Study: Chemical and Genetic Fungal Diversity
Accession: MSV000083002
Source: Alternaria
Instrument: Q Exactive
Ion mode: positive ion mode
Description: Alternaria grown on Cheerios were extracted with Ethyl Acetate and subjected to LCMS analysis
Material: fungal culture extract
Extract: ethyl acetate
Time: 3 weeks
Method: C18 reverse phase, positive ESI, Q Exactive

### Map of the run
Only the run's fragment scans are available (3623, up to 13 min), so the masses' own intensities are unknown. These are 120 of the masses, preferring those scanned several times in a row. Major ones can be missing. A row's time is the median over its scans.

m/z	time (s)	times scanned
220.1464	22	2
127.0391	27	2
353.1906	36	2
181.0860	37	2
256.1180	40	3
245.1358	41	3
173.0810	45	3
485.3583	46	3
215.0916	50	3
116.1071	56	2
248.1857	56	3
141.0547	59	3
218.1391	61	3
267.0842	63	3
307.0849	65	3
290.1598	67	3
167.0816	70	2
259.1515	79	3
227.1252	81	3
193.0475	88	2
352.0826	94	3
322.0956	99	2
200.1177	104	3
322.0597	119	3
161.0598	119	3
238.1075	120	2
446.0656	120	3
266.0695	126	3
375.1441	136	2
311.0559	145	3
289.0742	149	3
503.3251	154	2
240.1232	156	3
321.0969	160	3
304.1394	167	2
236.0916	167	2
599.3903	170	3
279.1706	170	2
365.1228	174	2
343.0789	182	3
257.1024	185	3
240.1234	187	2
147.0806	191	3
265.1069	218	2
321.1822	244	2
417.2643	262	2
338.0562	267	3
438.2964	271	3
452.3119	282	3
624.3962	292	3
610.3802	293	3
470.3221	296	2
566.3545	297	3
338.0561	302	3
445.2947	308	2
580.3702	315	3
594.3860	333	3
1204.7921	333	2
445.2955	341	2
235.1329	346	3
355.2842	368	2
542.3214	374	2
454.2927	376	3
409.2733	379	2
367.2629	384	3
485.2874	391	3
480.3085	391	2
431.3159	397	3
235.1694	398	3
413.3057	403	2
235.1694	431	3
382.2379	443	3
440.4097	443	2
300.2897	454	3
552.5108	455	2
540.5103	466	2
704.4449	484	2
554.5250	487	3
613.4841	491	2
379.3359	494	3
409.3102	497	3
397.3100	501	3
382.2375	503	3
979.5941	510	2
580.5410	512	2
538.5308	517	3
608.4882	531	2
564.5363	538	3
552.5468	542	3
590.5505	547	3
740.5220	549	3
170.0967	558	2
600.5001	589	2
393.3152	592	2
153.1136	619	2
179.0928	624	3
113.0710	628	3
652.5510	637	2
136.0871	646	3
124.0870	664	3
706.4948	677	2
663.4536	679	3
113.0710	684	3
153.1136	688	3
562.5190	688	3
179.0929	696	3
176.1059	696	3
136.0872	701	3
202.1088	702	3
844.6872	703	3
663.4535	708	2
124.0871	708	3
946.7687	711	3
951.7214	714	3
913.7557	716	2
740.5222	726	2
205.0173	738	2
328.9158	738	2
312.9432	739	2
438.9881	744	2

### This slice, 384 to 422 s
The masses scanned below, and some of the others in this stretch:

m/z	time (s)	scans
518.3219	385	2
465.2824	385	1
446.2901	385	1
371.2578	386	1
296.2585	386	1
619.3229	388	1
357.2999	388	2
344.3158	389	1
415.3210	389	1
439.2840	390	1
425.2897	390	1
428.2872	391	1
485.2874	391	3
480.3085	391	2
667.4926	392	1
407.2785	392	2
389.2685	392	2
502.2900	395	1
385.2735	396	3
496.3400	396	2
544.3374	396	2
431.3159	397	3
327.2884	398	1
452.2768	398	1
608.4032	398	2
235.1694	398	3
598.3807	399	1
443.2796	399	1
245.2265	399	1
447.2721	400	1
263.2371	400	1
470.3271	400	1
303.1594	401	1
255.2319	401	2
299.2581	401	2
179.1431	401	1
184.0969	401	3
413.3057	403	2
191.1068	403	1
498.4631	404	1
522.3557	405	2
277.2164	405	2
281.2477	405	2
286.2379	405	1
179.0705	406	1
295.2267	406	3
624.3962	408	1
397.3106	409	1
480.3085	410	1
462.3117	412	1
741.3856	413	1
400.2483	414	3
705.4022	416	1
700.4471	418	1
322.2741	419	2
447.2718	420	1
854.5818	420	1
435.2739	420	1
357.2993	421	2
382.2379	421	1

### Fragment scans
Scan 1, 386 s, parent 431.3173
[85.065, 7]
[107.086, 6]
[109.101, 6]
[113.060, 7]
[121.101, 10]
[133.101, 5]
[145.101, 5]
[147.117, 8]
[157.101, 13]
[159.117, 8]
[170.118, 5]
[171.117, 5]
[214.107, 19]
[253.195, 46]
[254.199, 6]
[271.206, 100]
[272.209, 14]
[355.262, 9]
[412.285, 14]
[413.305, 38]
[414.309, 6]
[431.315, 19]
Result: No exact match. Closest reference: diosgenin, CC1CCC2(OC1)OC1CC3C4CC=C5CC(O)CCC5(C)C4CCC3(C)C1C2C ([M+H]+ 415.3207), shifted by +15.9949 (+O). Formula C27H42O4, [M+H]+. Treat the relationship as a lead only.
Peak formulas, by exact mass: 431.315: precursor; 271.206: C19H27O+ (loss of C8H16O3); 253.195: C19H25+ (loss of C8H18O4); 171.117: C13H15+; 159.117: C12H15+; 157.101: C12H13+; 147.117: C11H15+; 145.101: C11H13+; 133.101: C10H13+; 109.101: C8H13+; 107.086: C8H11+

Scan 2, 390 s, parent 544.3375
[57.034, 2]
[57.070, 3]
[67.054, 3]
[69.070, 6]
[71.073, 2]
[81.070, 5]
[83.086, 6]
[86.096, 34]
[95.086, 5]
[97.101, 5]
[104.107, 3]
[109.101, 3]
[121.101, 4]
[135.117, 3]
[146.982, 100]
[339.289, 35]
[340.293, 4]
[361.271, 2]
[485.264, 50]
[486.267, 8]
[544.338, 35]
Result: [M+Na]+ of LPC 18:1, C26H52NO7P. Confidence 0.91.
Peak formulas, by exact mass: 544.338: precursor; 485.264: C23H43NaO7P+ (loss of C3H9N); 339.289: C21H39O3+; 146.982: C2H5NaO4P+; 97.101: C7H13+; 95.086: C7H11+; 86.096: C5H12N+; 83.086: C6H11+; 81.070: C6H9+; 69.070: C5H9+

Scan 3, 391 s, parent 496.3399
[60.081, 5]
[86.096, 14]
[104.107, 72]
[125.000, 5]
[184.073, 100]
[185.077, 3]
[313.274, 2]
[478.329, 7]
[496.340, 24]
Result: Fragments are those of a lysophosphatidylcholine. Mass fits LPC 16:0, C24H50NO7P, as [M+H]+. The spectrum gives chain length, not branching or attachment site.
Peak formulas, by exact mass: 496.340: precursor; 478.329: C24H49NO6P+ (loss of H2O); 184.073: C5H15NO4P+; 125.000: C2H6O4P+; 104.107: C5H14NO+; 86.096: C5H12N+; 60.081: C3H10N+

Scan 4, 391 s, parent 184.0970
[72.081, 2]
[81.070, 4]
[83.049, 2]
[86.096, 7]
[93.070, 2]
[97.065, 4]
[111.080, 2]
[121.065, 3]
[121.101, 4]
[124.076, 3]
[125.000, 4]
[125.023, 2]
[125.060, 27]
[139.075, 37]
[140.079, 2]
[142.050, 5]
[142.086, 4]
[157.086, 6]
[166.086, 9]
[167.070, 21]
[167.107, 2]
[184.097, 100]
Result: Ion C9H14NO3+, likely [M+H]+ of C9H13NO3; structure open. Confidence 0.91.
Peak formulas, by exact mass: 184.097: precursor; 167.070: C9H11O3+ (loss of NH3); 166.086: C9H12NO2+ (loss of H2O); 157.086: C8H13O3+ (loss of HCN); 142.086: C7H12NO2+ (loss of C2H2O); 142.050: C6H8NO3+ (loss of C3H6); 139.075: C8H11O2+ (loss of CH3NO); 125.060: C7H9O2+ (loss of C2H5NO); 125.023: C6H5O3+ (loss of C3H9N); 124.076: C7H10NO+ (loss of C2H4O2); 121.065: C8H9O+ (loss of CH5NO2); 111.080: C7H11O+ (loss of C2H3NO2); 97.065: C6H9O+ (loss of C3H5NO2); 93.070: C7H9+ (loss of C2H5NO3); 86.096: C5H12N+ (loss of C4H2O3); 83.049: C5H7O+ (loss of C4H7NO2); 81.070: C6H9+ (loss of C3H5NO3); 72.081: C4H10N+ (loss of C5H4O3)
Candidates for C9H13NO3 [M+H]+, with the chance of each: 3-Aipta, CC(=O)C1=C(O)C(C(C)C)NC1=O: 0.15; not listed: 0.85

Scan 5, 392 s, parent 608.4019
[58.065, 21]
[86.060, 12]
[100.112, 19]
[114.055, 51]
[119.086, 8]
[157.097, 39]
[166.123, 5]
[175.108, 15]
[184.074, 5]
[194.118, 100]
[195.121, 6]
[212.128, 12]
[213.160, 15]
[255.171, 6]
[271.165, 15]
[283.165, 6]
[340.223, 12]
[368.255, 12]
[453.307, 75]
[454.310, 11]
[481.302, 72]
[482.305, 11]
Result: Ion C31H54N5O7+, likely [M+H]+ of C31H53N5O7; structure open. Confidence 1.00. Likely class: Peptidomimetics.
Peak formulas, by exact mass: 481.302: C24H41N4O6+ (loss of C7H13NO); 453.307: C23H41N4O5+ (loss of C8H13NO2); 368.255: C19H34N3O4+; 340.223: C17H30N3O4+; 283.165: C14H23N2O4+; 271.165: C13H23N2O4+; 255.171: C13H23N2O3+; 213.160: C11H21N2O2+; 212.128: C11H18NO3+; 194.118: C11H16NO2+; 175.108: C7H15N2O3+; 166.123: C10H16NO+; 157.097: C7H13N2O2+; 119.086: C9H11+; 114.055: C5H8NO2+; 100.112: C6H14N+; 86.060: C4H8NO+; 58.065: C3H8N+
Candidates for C31H53N5O7 [M+H]+, with the chance of each: CCC(C)C1NC(=O)C2CCCN2C(=O)C(C(C)CC)OC(=O)CCNC(=O)C(C)N(C)C(=O)C(C(C)CC)N(C)C1=O: 0.07; CCC(C)C1N=C(O)C2CCCN2C(=O)C(CC(C)C)OC(=O)CCN=C(O)C(C)N(C)C(=O)C(C(C)CC)N(C)C1=O: 0.06; not listed: 0.87

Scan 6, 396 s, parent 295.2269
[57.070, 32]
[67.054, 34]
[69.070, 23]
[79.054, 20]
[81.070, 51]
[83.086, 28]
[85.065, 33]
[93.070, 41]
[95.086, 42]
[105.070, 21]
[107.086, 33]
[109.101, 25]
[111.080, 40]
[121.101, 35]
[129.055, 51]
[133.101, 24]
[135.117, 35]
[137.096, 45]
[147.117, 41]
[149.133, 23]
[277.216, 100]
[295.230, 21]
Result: Ion formula C18H31O3+; adduct and structure open. Confidence 1.00.
Peak formulas, by exact mass: 295.230: precursor; 277.216: C18H29O2+ (loss of H2O); 149.133: C11H17+ (loss of C7H14O3); 147.117: C11H15+ (loss of C7H16O3); 137.096: C9H13O+ (loss of C9H18O2); 135.117: C10H15+ (loss of C8H16O3); 133.101: C10H13+ (loss of C8H18O3); 129.055: C6H9O3+ (loss of C12H22); 111.080: C7H11O+ (loss of C11H20O2); 109.101: C8H13+ (loss of C10H18O3); 107.086: C8H11+ (loss of C10H20O3); 105.070: C8H9+ (loss of C10H22O3); 95.086: C7H11+; 93.070: C7H9+; 85.065: C5H9O+; 83.086: C6H11+; 81.070: C6H9+; 79.054: C6H7+; 69.070: C5H9+; 67.054: C5H7+; 57.070: C4H9+

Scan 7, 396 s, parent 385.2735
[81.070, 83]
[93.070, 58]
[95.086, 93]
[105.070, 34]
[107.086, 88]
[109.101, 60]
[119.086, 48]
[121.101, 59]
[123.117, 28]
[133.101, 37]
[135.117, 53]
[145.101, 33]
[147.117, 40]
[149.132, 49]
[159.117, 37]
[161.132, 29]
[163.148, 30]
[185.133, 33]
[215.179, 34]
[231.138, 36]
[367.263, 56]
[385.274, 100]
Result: Ion formula C25H37O3+; adduct and structure open. Confidence 1.00.
Peak formulas, by exact mass: 385.274: precursor; 367.263: C25H35O2+ (loss of H2O); 231.138: C15H19O2+ (loss of C10H18O); 215.179: C16H23+ (loss of C9H14O3); 185.133: C14H17+; 163.148: C12H19+; 161.132: C12H17+; 159.117: C12H15+; 149.132: C11H17+; 147.117: C11H15+; 145.101: C11H13+; 135.117: C10H15+; 133.101: C10H13+; 123.117: C9H15+; 119.086: C9H11+; 109.101: C8H13+; 107.086: C8H11+; 105.070: C8H9+; 95.086: C7H11+; 93.070: C7H9+; 81.070: C6H9+

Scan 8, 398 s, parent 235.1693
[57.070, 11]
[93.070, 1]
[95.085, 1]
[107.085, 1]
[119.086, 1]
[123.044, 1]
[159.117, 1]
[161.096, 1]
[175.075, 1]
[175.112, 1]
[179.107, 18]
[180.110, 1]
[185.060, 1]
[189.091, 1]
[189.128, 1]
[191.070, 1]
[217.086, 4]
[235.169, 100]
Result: Ion C15H23O2+, likely [M+H]+ of C15H22O2; structure open. Confidence 0.96.
Peak formulas, by exact mass: 235.169: precursor; 179.107: C11H15O2+ (loss of C4H8); 161.096: C11H13O+ (loss of C4H10O); 123.044: C7H7O2+ (loss of C8H16); 57.070: C4H9+ (loss of C11H14O2)
Candidates for C15H22O2 [M+H]+, with the chance of each: 3,5-Ditert-butyl-4-hydroxybenzaldehyde, CC(C)(C)c1cc(C=O)cc(C(C)(C)C)c1O: 0.38; 3,5-Di-tert-butylsalicylaldehyde, CC(C)(C)c1cc(C=O)c(O)c(C(C)(C)C)c1: 0.19; 3,5-Di-tert-butylbenzoic acid, CC(C)(C)c1cc(C(=O)O)cc(C(C)(C)C)c1: 0.04; not listed: 0.39

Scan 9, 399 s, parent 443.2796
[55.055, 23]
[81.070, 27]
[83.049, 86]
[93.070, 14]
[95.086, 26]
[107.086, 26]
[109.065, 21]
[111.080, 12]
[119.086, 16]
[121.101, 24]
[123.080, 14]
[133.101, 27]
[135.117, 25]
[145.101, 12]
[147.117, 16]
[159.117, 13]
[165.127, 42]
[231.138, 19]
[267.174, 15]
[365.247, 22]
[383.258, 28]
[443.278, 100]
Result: Ion formula C27H39O5+; adduct and structure open. Confidence 1.00.
Peak formulas, by exact mass: 443.278: precursor; 383.258: C25H35O3+ (loss of C2H4O2); 365.247: C25H33O2+ (loss of C2H6O3); 267.174: C19H23O+ (loss of C8H16O4); 231.138: C15H19O2+; 165.127: C11H17O+; 159.117: C12H15+; 147.117: C11H15+; 145.101: C11H13+; 135.117: C10H15+; 133.101: C10H13+; 123.080: C8H11O+; 119.086: C9H11+; 111.080: C7H11O+; 109.065: C7H9O+; 107.086: C8H11+; 95.086: C7H11+; 93.070: C7H9+; 83.049: C5H7O+; 81.070: C6H9+; 55.055: C4H7+

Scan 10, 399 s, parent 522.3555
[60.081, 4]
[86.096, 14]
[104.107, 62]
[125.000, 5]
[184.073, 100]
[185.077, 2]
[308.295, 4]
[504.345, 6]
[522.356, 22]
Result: lysophosphatidylcholine; LPC 18:1; C26H52NO7P; [M+H]+.
Peak formulas, by exact mass: 522.356: precursor; 504.345: C26H51NO6P+ (loss of H2O); 308.295: C20H38NO+; 184.073: C5H15NO4P+; 125.000: C2H6O4P+; 104.107: C5H14NO+; 86.096: C5H12N+; 60.081: C3H10N+

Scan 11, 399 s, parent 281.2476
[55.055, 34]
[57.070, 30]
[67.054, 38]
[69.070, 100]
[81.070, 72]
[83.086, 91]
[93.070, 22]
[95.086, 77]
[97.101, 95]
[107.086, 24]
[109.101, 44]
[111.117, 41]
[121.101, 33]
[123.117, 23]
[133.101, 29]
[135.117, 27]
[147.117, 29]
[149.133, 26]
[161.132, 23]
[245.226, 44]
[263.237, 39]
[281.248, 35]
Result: Ion formula C18H33O2+; adduct and structure open. Confidence 1.00. Likely class: Fatty Acyls.
Peak formulas, by exact mass: 281.248: precursor; 263.237: C18H31O+ (loss of H2O); 245.226: C18H29+ (loss of 2 H2O); 149.133: C11H17+ (loss of C7H16O2); 147.117: C11H15+; 135.117: C10H15+ (loss of C8H18O2); 133.101: C10H13+; 123.117: C9H15+ (loss of C9H18O2); 111.117: C8H15+ (loss of C10H18O2); 109.101: C8H13+ (loss of C10H20O2); 107.086: C8H11+ (loss of C10H22O2); 97.101: C7H13+ (loss of C11H20O2); 95.086: C7H11+ (loss of C11H22O2); 93.070: C7H9+ (loss of C11H24O2); 83.086: C6H11+ (loss of C12H22O2); 81.070: C6H9+; 69.070: C5H9+; 67.054: C5H7+; 57.070: C4H9+; 55.055: C4H7+

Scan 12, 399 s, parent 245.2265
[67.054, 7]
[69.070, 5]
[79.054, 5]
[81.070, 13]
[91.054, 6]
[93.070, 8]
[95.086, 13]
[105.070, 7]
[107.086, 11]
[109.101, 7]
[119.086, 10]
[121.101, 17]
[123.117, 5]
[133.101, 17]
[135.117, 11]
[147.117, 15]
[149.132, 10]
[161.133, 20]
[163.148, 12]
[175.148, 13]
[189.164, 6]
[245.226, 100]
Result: Ion formula C18H29+; adduct and structure open. Confidence 1.00.
Peak formulas, by exact mass: 245.226: precursor; 189.164: C14H21+ (loss of C4H8); 175.148: C13H19+ (loss of C5H10); 163.148: C12H19+ (loss of C6H10); 161.133: C12H17+ (loss of C6H12); 149.132: C11H17+ (loss of C7H12); 147.117: C11H15+ (loss of C7H14); 135.117: C10H15+ (loss of C8H14); 133.101: C10H13+ (loss of C8H16); 123.117: C9H15+ (loss of C9H14); 119.086: C9H11+ (loss of C9H18); 109.101: C8H13+ (loss of C10H16); 107.086: C8H11+ (loss of C10H18); 105.070: C8H9+ (loss of C10H20); 95.086: C7H11+ (loss of C11H18); 93.070: C7H9+ (loss of C11H20); 91.054: C7H7+ (loss of C11H22); 81.070: C6H9+ (loss of C12H20); 79.054: C6H7+ (loss of C12H22); 69.070: C5H9+ (loss of C13H20); 67.054: C5H7+ (loss of C13H22)

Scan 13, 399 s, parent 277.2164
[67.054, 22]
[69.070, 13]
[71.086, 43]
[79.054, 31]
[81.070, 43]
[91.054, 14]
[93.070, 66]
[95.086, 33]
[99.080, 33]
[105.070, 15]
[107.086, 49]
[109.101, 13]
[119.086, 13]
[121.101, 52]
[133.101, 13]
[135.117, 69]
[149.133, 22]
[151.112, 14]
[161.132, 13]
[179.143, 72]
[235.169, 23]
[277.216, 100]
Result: Ion formula C18H29O2+; adduct and structure open. Confidence 1.00.
Peak formulas, by exact mass: 277.216: precursor; 235.169: C15H23O2+ (loss of C3H6); 179.143: C12H19O+ (loss of C6H10O); 161.132: C12H17+ (loss of C6H12O2); 151.112: C10H15O+ (loss of C8H14O); 149.133: C11H17+ (loss of C7H12O2); 135.117: C10H15+ (loss of C8H14O2); 133.101: C10H13+ (loss of C8H16O2); 119.086: C9H11+ (loss of C9H18O2); 109.101: C8H13+ (loss of C10H16O2); 107.086: C8H11+ (loss of C10H18O2); 105.070: C8H9+ (loss of C10H20O2); 99.080: C6H11O+ (loss of C12H18O); 95.086: C7H11+ (loss of C11H18O2); 93.070: C7H9+ (loss of C11H20O2); 91.054: C7H7+ (loss of C11H22O2); 81.070: C6H9+ (loss of C12H20O2); 79.054: C6H7+ (loss of C12H22O2); 71.086: C5H11+; 69.070: C5H9+; 67.054: C5H7+

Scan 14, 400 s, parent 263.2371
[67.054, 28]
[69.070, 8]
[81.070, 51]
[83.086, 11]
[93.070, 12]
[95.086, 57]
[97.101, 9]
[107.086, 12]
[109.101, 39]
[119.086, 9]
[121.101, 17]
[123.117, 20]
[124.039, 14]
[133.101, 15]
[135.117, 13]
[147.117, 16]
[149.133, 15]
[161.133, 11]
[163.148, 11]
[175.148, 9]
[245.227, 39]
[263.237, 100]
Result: Ion formula C18H31O+; adduct and structure open. Confidence 1.00. Likely class: Fatty Acyls.
Peak formulas, by exact mass: 263.237: precursor; 245.227: C18H29+ (loss of H2O); 175.148: C13H19+ (loss of C5H12O); 163.148: C12H19+ (loss of C6H12O); 161.133: C12H17+ (loss of C6H14O); 149.133: C11H17+ (loss of C7H14O); 147.117: C11H15+ (loss of C7H16O); 135.117: C10H15+ (loss of C8H16O); 133.101: C10H13+ (loss of C8H18O); 123.117: C9H15+ (loss of C9H16O); 119.086: C9H11+ (loss of C9H20O); 109.101: C8H13+ (loss of C10H18O); 107.086: C8H11+ (loss of C10H20O); 97.101: C7H13+ (loss of C11H18O); 95.086: C7H11+ (loss of C11H20O); 93.070: C7H9+ (loss of C11H22O); 83.086: C6H11+ (loss of C12H20O); 81.070: C6H9+ (loss of C12H22O); 69.070: C5H9+ (loss of C13H22O); 67.054: C5H7+ (loss of C13H24O)

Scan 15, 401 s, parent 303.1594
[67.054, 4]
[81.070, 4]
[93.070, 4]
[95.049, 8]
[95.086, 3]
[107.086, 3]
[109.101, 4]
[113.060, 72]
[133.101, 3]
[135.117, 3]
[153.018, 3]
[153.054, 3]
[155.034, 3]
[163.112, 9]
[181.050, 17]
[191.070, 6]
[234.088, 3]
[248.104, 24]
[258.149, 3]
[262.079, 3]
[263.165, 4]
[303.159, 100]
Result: Ion formula C18H23O4+; adduct and structure open. Confidence 0.98.
Peak formulas, by exact mass: 303.159: precursor; 248.104: C14H16O4+•; 191.070: C11H11O3+ (loss of C7H12O); 181.050: C9H9O4+ (loss of C9H14); 163.112: C11H15O+ (loss of C7H8O3); 155.034: C7H7O4+ (loss of C11H16); 135.117: C10H15+ (loss of C8H8O4); 133.101: C10H13+ (loss of C8H10O4); 113.060: C6H9O2+ (loss of C12H14O2); 109.101: C8H13+ (loss of C10H10O4); 107.086: C8H11+ (loss of C10H12O4); 95.049: C6H7O+; 93.070: C7H9+; 81.070: C6H9+; 67.054: C5H7+

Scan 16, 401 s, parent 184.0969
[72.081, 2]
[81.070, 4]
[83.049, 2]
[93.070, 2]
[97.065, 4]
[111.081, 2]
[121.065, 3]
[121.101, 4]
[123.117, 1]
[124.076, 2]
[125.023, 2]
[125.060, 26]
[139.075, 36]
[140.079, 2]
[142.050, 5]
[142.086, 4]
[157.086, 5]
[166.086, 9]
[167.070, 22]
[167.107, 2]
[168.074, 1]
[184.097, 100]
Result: Ion C9H14NO3+, likely [M+H]+ of C9H13NO3; structure open. Confidence 0.92.
Peak formulas, by exact mass: 184.097: precursor; 167.070: C9H11O3+ (loss of NH3); 166.086: C9H12NO2+ (loss of H2O); 157.086: C8H13O3+ (loss of HCN); 142.086: C7H12NO2+ (loss of C2H2O); 142.050: C6H8NO3+ (loss of C3H6); 139.075: C8H11O2+ (loss of CH3NO); 125.060: C7H9O2+ (loss of C2H5NO); 125.023: C6H5O3+ (loss of C3H9N); 124.076: C7H10NO+ (loss of C2H4O2); 121.065: C8H9O+ (loss of CH5NO2); 111.081: C7H11O+ (loss of C2H3NO2); 97.065: C6H9O+ (loss of C3H5NO2); 93.070: C7H9+ (loss of C2H5NO3); 83.049: C5H7O+ (loss of C4H7NO2); 81.070: C6H9+ (loss of C3H5NO3); 72.081: C4H10N+ (loss of C5H4O3)
Candidates for C9H13NO3 [M+H]+, with the chance of each: 3-Aipta, CC(=O)C1=C(O)C(C(C)C)NC1=O: 0.15; not listed: 0.85

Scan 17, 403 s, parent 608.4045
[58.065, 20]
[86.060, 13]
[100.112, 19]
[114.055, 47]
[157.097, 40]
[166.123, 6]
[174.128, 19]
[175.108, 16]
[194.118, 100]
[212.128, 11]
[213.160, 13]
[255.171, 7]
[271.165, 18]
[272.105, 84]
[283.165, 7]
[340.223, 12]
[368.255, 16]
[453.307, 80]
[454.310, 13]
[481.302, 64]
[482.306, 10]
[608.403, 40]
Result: Ion C31H54N5O7+, likely [M+H]+ of C31H53N5O7; structure open. Confidence 0.98. Likely class: Peptidomimetics.
Peak formulas, by exact mass: 608.403: precursor; 481.302: C24H41N4O6+ (loss of C7H13NO); 453.307: C23H41N4O5+ (loss of C8H13NO2); 368.255: C19H34N3O4+; 340.223: C17H30N3O4+; 283.165: C14H23N2O4+; 271.165: C13H23N2O4+; 255.171: C13H23N2O3+; 213.160: C11H21N2O2+; 212.128: C11H18NO3+; 194.118: C11H16NO2+; 175.108: C7H15N2O3+; 174.128: C12H16N+; 166.123: C10H16NO+; 157.097: C7H13N2O2+; 114.055: C5H8NO2+; 100.112: C6H14N+; 86.060: C4H8NO+; 58.065: C3H8N+
Candidates for C31H53N5O7 [M+H]+, with the chance of each: CCC(C)C1NC(=O)C2CCCN2C(=O)C(C(C)CC)OC(=O)CCNC(=O)C(C)N(C)C(=O)C(C(C)CC)N(C)C1=O: 0.07; CCC(C)C1N=C(O)C2CCCN2C(=O)C(CC(C)C)OC(=O)CCN=C(O)C(C)N(C)C(=O)C(C(C)CC)N(C)C1=O: 0.06; not listed: 0.87

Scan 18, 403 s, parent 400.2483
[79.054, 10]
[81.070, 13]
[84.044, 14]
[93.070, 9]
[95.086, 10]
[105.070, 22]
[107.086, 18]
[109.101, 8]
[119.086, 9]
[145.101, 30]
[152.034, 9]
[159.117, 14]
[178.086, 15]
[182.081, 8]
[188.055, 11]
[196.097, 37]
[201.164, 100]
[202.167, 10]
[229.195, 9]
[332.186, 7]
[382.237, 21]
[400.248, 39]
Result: Level 2: Altersetin | C24H33NO4 | [M+H]+ | CC=CC=CC1C=CC2CC(C)CCC2C1(C)C(O)=C1C(=O)C(C(C)O)N=C1O Could also be CC=CC=CC1C=CC2CC(C)CCC2C1(C)C(=O)c1c(O)[nH]c(C(C)O)c1O. (Organoheterocyclic compounds / Pyrrolines).
Peak formulas, by exact mass: 400.248: precursor; 382.237: C24H32NO3+ (loss of H2O); 332.186: C19H26NO4+ (loss of C5H8); 201.164: C15H21+ (loss of C9H13NO4); 196.097: C10H14NO3+; 182.081: C9H12NO3+; 178.086: C10H12NO2+; 159.117: C12H15+; 152.034: C7H6NO3+; 145.101: C11H13+; 119.086: C9H11+; 109.101: C8H13+; 107.086: C8H11+; 105.070: C8H9+; 95.086: C7H11+; 93.070: C7H9+; 84.044: C4H6NO+; 81.070: C6H9+; 79.054: C6H7+

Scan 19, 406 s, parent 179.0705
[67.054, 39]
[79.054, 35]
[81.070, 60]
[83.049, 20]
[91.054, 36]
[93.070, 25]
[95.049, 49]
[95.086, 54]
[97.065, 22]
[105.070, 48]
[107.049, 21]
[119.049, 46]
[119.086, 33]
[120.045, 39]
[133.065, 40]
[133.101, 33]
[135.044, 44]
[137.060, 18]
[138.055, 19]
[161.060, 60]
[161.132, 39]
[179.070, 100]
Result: Ion formula C10H11O3+; adduct and structure open. Confidence 1.00.
Peak formulas, by exact mass: 179.070: precursor; 161.060: C10H9O2+ (loss of H2O); 137.060: C8H9O2+ (loss of C2H2O); 135.044: C8H7O2+ (loss of C2H4O); 133.065: C9H9O+ (loss of CH2O2); 119.049: C8H7O+ (loss of C2H4O2); 107.049: C7H7O+ (loss of C3H4O2); 105.070: C8H9+ (loss of C2H2O3); 97.065: C6H9O+ (loss of C4H2O2); 95.086: C7H11+ (loss of C3O3); 95.049: C6H7O+ (loss of C4H4O2); 93.070: C7H9+ (loss of C3H2O3); 91.054: C7H7+ (loss of C3H4O3); 83.049: C5H7O+ (loss of C5H4O2); 81.070: C6H9+ (loss of C4H2O3); 79.054: C6H7+ (loss of C4H4O3); 67.054: C5H7+ (loss of C5H4O3)

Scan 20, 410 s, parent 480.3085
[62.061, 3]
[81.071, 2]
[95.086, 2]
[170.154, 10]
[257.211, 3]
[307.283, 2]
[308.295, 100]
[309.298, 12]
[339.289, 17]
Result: Probably LPE 18:1, C23H46NO7P, as [M+H]+. Confidence 0.89.
Peak formulas, by exact mass: 339.289: C21H39O3+ (loss of C2H8NO4P); 308.295: C20H38NO+ (loss of C3H9O6P); 170.154: C10H20NO+

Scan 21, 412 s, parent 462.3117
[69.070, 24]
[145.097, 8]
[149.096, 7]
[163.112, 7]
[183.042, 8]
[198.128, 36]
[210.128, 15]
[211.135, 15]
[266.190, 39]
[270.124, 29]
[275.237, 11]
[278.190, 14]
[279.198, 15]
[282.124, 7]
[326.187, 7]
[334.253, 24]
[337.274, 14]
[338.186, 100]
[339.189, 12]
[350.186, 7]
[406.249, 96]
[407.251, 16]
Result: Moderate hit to echinulin, C=CC(C)(C)c1[nH]c2c(CC=C(C)C)cc(CC=C(C)C)cc2c1CC1NC(=O)C(C)NC1=O; C29H39N3O2 as [M+H]+. The formula is firmer than the structure. Compound class: Carboxylic acids and derivatives.
Peak formulas, by exact mass: 406.249: C25H32N3O2+ (loss of C4H8); 350.186: C21H24N3O2+ (loss of C8H16); 338.186: C20H24N3O2+ (loss of C9H16); 334.253: C24H32N+ (loss of C5H8N2O2); 326.187: C19H24N3O2+ (loss of C10H16); 282.124: C16H16N3O2+ (loss of C13H24); 279.198: C20H25N+•; 278.190: C20H24N+ (loss of C9H16N2O2); 270.124: C15H16N3O2+ (loss of C14H24); 266.190: C19H24N+ (loss of C10H16N2O2); 211.135: C15H17N+•; 210.128: C15H16N+; 198.128: C14H16N+

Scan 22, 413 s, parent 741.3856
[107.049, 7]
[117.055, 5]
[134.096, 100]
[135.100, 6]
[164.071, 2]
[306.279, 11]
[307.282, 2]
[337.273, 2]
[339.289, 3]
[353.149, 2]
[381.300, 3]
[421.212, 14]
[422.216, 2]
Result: Tentative composition C43H49N8O4+. Confidence 0.51.
Peak formulas, by exact mass: 421.212: C25H29N2O4+; 306.279: C20H36NO+; 134.096: C9H12N+; 117.055: C5H9O3+; 107.049: C7H7O+

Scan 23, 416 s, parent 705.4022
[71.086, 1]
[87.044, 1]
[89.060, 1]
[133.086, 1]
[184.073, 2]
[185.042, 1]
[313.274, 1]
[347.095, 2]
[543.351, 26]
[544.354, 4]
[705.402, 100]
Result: Ion C33H62NaO14+, likely [M+Na]+ of C33H62O14; structure open. Confidence 0.98. Likely class: Glycerolipids.
Peak formulas, by exact mass: 705.402: precursor; 543.351: C27H52NaO9+ (loss of C6H10O5); 347.095: C12H20NaO10+; 89.060: C4H9O2+

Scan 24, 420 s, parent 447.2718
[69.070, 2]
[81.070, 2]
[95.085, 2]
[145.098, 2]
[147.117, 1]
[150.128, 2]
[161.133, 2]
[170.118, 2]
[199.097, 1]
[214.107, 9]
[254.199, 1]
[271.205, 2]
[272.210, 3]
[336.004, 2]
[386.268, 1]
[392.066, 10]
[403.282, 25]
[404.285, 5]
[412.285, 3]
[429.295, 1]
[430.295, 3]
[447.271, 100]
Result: Ion C24H40NaO6+, likely [M+Na]+ of C24H40O6; structure open.

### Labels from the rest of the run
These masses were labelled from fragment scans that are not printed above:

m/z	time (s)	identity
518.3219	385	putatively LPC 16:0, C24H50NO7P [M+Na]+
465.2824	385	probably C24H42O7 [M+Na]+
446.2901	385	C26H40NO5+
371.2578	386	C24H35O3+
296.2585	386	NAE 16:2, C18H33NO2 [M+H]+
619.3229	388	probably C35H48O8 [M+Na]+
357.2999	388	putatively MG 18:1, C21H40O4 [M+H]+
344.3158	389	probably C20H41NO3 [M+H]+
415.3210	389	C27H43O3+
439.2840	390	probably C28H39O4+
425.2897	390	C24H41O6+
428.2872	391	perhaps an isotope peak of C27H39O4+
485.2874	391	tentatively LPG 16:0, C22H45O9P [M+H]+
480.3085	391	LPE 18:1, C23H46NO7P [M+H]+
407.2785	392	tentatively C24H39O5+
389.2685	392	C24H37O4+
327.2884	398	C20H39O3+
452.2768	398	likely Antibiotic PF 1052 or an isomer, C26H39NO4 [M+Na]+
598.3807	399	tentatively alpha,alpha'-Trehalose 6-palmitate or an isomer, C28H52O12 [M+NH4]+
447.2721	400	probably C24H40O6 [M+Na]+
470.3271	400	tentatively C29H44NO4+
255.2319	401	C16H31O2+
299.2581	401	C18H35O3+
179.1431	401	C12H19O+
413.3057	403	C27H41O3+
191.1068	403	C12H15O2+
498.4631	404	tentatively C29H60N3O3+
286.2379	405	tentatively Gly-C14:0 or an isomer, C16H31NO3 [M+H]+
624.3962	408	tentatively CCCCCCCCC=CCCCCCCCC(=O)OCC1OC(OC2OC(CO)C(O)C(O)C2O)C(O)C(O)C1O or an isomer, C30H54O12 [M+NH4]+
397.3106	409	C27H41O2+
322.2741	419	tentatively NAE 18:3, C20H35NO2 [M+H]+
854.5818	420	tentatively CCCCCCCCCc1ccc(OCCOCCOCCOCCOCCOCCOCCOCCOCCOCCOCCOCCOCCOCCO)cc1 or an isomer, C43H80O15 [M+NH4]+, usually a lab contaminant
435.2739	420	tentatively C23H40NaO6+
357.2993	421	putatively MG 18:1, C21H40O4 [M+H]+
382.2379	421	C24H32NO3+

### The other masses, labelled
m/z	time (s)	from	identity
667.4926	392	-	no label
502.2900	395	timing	probably [M+Na]+ of the molecule that gives 480.3085 (LPE 18:1)
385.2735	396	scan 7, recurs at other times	C25H37O3+ (perhaps background, or a peak's tail)
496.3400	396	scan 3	LPC 16:0, C24H50NO7P [M+H]+
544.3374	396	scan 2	LPC 18:1, C26H52NO7P [M+Na]+
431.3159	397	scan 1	probably C27H42O4 [M+H]+
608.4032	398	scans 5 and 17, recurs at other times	probably C31H53N5O7 [M+H]+ (perhaps background, or a peak's tail)
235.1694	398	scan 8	probably C15H22O2 [M+H]+
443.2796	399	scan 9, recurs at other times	C27H39O5+ (perhaps background, or a peak's tail)
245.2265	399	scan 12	C18H29+
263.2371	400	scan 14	C18H31O+
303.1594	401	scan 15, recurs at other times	C18H23O4+ (perhaps background, or a peak's tail)
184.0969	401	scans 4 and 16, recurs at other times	probably C9H13NO3 [M+H]+ (perhaps background, or a peak's tail)
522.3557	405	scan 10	LPC 18:1, C26H52NO7P [M+H]+
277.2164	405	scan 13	C18H29O2+
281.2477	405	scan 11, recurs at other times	C18H33O2+ (perhaps background, or a peak's tail)
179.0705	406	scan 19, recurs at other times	C10H11O3+ (perhaps background, or a peak's tail)
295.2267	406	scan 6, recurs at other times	C18H31O3+ (perhaps background, or a peak's tail)
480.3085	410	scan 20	likely LPE 18:1, C23H46NO7P [M+H]+
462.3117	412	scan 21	tentatively echinulin or an isomer, C29H39N3O2 [M+H]+
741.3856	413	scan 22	tentatively C43H49N8O4+
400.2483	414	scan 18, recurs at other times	putatively Altersetin or an isomer, C24H33NO4 [M+H]+ (perhaps background, or a peak's tail)
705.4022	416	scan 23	probably C33H62O14 [M+Na]+
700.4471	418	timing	probably [M+NH4]+ of the molecule that gives 705.4022 (C33H62O14)
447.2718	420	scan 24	probably C24H40O6 [M+Na]+

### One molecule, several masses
- At 391 s, 2 masses probably come from one molecule, LPE 18:1 (C23H46NO7P): 480.3085 [M+H]+ and 502.2900 [M+Na]+.
- At 416 s, 2 masses probably come from one molecule, C33H62O14: 705.4022 [M+Na]+ and 700.4471 [M+NH4]+.